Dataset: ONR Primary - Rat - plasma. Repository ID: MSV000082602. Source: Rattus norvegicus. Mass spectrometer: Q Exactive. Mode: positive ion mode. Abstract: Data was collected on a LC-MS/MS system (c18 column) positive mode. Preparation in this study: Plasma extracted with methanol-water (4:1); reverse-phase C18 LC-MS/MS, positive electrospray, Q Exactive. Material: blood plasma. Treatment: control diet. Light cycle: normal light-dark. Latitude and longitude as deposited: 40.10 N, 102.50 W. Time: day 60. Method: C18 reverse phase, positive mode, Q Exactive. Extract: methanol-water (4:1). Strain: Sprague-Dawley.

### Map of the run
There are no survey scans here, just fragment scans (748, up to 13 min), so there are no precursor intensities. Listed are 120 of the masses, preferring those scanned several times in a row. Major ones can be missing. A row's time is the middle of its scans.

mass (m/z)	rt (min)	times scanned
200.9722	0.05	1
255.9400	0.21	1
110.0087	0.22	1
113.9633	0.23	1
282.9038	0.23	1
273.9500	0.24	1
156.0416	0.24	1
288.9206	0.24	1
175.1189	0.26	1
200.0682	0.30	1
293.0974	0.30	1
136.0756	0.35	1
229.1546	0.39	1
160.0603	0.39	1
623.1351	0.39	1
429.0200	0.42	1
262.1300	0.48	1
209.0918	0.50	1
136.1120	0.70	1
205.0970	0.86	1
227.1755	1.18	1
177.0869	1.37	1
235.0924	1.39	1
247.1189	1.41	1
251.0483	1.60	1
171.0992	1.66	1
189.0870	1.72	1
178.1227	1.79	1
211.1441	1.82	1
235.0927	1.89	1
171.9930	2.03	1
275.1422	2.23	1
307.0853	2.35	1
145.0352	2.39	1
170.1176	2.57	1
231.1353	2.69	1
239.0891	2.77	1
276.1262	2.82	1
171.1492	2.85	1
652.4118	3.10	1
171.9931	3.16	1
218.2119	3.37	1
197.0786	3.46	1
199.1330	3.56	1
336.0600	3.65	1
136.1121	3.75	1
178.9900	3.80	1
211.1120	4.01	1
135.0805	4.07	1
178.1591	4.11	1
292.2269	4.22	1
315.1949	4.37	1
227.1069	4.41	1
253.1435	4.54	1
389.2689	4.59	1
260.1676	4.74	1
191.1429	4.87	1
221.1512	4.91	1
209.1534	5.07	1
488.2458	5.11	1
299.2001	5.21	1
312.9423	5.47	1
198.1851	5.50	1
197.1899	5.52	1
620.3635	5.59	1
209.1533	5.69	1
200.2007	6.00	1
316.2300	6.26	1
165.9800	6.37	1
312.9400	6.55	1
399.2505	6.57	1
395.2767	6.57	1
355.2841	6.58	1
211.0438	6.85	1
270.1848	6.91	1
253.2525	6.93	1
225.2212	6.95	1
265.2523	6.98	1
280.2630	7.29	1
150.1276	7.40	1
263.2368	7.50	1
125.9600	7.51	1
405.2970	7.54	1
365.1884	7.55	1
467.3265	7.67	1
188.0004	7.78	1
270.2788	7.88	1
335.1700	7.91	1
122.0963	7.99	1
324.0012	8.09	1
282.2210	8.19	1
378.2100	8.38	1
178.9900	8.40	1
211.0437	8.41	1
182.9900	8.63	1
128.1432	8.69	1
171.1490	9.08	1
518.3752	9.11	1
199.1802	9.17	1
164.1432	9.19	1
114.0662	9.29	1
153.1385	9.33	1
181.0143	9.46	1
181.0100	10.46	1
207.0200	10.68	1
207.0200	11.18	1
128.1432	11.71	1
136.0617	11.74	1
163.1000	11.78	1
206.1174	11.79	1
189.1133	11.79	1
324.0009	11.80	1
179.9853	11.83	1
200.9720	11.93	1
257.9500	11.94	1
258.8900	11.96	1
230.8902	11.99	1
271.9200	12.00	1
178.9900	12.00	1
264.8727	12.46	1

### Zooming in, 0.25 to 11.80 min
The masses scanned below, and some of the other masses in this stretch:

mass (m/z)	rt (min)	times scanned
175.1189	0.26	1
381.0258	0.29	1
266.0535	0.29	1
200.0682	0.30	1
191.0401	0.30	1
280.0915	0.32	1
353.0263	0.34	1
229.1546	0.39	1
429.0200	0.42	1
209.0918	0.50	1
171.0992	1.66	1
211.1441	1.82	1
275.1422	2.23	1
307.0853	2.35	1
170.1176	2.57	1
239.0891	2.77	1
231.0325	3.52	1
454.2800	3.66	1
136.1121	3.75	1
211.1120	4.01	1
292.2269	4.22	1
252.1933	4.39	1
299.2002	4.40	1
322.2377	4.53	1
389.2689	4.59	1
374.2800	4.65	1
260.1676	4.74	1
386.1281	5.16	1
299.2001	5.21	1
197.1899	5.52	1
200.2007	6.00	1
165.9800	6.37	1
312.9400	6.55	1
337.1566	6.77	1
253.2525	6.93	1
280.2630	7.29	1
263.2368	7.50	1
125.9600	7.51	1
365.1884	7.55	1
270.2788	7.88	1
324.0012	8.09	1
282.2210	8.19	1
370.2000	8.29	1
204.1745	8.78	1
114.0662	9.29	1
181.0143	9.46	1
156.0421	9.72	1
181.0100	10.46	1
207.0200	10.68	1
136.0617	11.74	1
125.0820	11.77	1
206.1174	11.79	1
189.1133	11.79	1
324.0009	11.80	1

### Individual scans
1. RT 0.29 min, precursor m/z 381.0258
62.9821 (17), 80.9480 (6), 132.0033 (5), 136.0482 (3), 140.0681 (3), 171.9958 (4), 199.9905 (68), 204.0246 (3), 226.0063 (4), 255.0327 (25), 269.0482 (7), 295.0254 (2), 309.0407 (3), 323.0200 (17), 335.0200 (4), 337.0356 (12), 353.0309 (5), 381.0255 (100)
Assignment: Neutral losses: CO2 to 337.0356. Best ion formula, uncertain: C14H10ClF4N2O4+.
Candidates for C14H9ClF4N2O4 [M+H]+, with the chance of each:
- flufenpyr, Cc1c(C(F)(F)F)cnn(-c2cc(OCC(=O)O)c(Cl)cc2F)c1=O: 0.23
- other: 0.77

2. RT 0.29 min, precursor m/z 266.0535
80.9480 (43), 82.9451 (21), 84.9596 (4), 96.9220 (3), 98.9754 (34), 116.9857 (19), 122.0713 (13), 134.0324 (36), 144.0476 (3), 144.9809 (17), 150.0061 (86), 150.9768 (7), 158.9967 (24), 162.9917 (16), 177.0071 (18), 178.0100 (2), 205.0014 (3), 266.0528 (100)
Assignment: Likely Deoxycytidine, N=c1ccn(C2CC(O)C(CO)O2)c(O)n1 (C9H13N3O4, [M+K]+).

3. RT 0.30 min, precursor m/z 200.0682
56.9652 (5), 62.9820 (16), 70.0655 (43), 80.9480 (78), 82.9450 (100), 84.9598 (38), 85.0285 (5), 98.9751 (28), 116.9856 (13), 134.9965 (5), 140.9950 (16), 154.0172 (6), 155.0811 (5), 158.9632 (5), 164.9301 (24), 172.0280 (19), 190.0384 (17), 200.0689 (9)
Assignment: Neutral losses: C3H9N to 140.9950. Composition C7H15KNO3+; not identified further. Another ion of the same compound would help confirm this. Much of the strong signal is not assigned to this ion.

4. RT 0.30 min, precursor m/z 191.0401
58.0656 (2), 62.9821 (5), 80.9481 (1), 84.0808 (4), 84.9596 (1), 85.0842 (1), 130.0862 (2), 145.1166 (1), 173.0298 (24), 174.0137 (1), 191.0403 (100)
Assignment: Neutral losses: H2O to 173.0298. No confident formula. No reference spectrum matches.

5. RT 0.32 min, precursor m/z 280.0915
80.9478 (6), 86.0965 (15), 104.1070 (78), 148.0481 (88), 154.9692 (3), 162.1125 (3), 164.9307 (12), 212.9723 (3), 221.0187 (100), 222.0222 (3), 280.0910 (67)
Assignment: Neutral losses: C3H9N to 221.0187. Likely Glycero-3-phosphocholine, C[N+](C)(C)CCOP(=O)([O-])OCC(O)CO (C8H20NO6P, [M+Na]+).
Candidates for C8H20NO6P [M+Na]+, with the chance of each:
- Glycero-3-phosphocholine, C[N+](C)(C)CCOP(=O)([O-])OCC(O)CO: 0.84
- beta-glycerylphosphocholine, C[N+](C)(C)CCOP(=O)([O-])OC(CO)CO: 0.03
- other: 0.13

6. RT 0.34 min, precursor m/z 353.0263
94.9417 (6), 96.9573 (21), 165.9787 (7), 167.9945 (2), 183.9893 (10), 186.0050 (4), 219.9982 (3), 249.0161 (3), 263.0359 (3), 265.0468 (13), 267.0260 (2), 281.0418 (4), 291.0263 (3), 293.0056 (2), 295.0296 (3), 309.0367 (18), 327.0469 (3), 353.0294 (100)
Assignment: Likely calcium adduct ion: CaC10H14N2O8Na+.

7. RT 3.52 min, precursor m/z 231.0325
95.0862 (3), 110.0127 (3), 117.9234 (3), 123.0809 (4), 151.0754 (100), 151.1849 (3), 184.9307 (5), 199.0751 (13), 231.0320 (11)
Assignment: Neutral losses: SO3 to 151.0754. Small ions: 151.0754 C9H11O2+. Candidate ion formulas, none certain: C9H11O5S+ 0.46. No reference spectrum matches.

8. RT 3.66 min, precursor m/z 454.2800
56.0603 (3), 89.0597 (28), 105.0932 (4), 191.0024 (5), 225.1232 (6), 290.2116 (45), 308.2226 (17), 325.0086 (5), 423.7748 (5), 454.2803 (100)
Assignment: Neutral losses: C6H10O4 to 308.2226. Best ion formula, uncertain: C24H40NO7+.

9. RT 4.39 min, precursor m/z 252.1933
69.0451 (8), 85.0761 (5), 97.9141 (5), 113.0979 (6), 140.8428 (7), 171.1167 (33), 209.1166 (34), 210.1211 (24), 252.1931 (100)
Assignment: Best ion formula, uncertain: C13H27NNaO2+. Another ion of the same compound would help confirm this.

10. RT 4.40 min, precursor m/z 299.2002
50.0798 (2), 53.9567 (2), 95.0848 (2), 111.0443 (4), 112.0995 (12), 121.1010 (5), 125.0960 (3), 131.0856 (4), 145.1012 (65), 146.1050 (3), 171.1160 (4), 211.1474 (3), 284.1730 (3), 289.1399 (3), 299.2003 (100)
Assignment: Best ion formula, uncertain: C20H27O2+.
Candidates, with the chance of each:
- CC(C)(O)c1ccc2c(c1)CCC1C(C)(C(=O)O)CCCC21C as [M+H-H2O]+: 0.26
- C=CCc1ccc2c(c1)CCC1C(C)(C(=O)O)CCCC21C as [M+H]+: 0.04
- C=C(C)c1ccc2c(c1)CCC1C(C)(C(=O)O)CCCC21C as [M+H]+: 0.04
- other: 0.66

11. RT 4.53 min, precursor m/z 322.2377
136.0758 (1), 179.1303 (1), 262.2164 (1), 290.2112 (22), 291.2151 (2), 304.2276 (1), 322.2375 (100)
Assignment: Neutral losses: CH4O to 290.2112. [M+H]+ of C19H31NO3; a weak lead is methyl 12-(5-hydroxy-6-methyl-2-pyridinyl)dodecanoate, COC(=O)CCCCCCCCCCCc1ccc(O)c(C)n1 or something close to it.
Candidates for C19H31NO3 [M+H]+, with the chance of each:
- methyl 12-(5-hydroxy-6-methyl-2-pyridinyl)dodecanoate, COC(=O)CCCCCCCCCCCc1ccc(O)c(C)n1: 0.27
- other: 0.73

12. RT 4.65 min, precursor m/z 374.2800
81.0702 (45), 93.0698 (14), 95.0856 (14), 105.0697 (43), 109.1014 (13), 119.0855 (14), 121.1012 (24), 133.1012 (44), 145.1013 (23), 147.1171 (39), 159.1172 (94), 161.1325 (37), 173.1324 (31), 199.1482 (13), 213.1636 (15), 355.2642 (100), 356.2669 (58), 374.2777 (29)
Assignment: Small ions: 159.1172 C12H15+, 147.1171 C11H15+, 133.1012 C10H13+, 105.0697 C8H9+, 81.0702 C6H9+. No confident formula. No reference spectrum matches.

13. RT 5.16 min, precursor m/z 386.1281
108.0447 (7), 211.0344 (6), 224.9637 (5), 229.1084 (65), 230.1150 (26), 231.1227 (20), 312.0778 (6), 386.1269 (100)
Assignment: C18H20N5O3S+; most likely C18H19N5O3S as [M+H]+. No structure assigned. A better scan would help confirm this.
Candidates for C18H19N5O3S [M+H]+, with the chance of each:
- Nc1ccc(S(=O)(=O)Nc2nc3ccccc3nc2N2CCOCC2)cc1: 0.24
- other: 0.76

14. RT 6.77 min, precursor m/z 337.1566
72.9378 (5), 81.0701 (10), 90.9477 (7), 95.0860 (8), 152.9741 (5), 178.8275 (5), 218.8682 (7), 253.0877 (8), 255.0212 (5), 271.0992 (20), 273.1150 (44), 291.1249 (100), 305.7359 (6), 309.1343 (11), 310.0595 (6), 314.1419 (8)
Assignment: Small ions: 95.0860 C7H11+, 81.0701 C6H9+. No confident formula. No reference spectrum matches.

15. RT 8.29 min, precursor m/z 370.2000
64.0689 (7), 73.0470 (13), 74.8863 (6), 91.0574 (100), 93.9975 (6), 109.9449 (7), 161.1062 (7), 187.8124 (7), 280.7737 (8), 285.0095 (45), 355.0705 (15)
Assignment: Reads as siloxane background ion.

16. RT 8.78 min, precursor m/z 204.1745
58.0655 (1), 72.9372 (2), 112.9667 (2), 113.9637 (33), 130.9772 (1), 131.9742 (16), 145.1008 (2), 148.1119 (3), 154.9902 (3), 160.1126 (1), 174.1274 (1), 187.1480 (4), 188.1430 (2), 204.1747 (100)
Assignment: Neutral losses: NH3 to 187.1480. Small ions: 148.1119 C10H14N+, 145.1008 C11H13+. No confident formula. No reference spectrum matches.

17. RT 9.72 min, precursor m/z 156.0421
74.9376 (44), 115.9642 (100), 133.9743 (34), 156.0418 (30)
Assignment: Reads as inorganic or metal-containing ion.

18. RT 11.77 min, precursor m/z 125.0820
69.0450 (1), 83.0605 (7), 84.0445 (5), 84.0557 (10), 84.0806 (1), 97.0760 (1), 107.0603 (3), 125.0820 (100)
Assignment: Best ion formula, uncertain: C5H9N4+.

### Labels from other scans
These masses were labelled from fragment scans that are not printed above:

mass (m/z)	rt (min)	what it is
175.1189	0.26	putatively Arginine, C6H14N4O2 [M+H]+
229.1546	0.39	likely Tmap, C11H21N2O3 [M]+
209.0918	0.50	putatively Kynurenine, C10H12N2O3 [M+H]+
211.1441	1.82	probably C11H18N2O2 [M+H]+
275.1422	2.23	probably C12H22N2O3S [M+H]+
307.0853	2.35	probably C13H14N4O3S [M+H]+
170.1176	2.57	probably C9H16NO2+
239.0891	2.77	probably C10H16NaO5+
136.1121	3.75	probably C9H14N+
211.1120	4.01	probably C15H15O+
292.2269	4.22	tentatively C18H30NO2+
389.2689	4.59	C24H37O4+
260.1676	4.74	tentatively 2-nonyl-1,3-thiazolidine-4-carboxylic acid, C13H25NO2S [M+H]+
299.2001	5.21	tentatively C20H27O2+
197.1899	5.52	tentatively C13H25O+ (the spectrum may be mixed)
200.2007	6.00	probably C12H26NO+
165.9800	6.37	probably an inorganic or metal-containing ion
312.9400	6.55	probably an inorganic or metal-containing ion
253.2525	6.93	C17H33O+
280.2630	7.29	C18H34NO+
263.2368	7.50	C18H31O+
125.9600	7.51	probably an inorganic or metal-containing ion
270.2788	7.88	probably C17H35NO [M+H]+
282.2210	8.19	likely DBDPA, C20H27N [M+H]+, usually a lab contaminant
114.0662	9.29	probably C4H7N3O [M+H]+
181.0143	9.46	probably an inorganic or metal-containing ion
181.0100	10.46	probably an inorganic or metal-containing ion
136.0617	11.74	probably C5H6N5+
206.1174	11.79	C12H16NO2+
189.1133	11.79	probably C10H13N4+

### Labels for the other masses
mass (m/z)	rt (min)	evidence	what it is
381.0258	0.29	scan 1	tentatively C14H10ClF4N2O4+
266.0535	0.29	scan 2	likely Deoxycytidine, C9H13N3O4 [M+K]+
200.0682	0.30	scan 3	probably C7H15KNO3+ (the spectrum may be mixed)
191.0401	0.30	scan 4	unlabelled
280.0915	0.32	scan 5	likely Glycero-3-phosphocholine, C8H20NO6P [M+Na]+
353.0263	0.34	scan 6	probably a calcium adduct ion
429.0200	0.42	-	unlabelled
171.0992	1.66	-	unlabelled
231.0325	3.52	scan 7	unlabelled
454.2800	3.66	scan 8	tentatively C24H40NO7+
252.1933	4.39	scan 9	tentatively C13H27NNaO2+
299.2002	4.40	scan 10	tentatively C20H27O2+
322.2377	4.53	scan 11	tentatively methyl 12-(5-hydroxy-6-methyl-2-pyridinyl)dodecanoate or an isomer, C19H31NO3 [M+H]+
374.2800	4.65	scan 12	unlabelled
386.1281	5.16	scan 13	probably C18H19N5O3S [M+H]+
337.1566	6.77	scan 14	unlabelled
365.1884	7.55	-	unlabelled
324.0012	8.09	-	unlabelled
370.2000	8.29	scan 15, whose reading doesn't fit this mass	unlabelled
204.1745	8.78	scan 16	unlabelled
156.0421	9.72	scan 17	probably an inorganic or metal-containing ion
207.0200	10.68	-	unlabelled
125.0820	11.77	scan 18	tentatively C5H9N4+
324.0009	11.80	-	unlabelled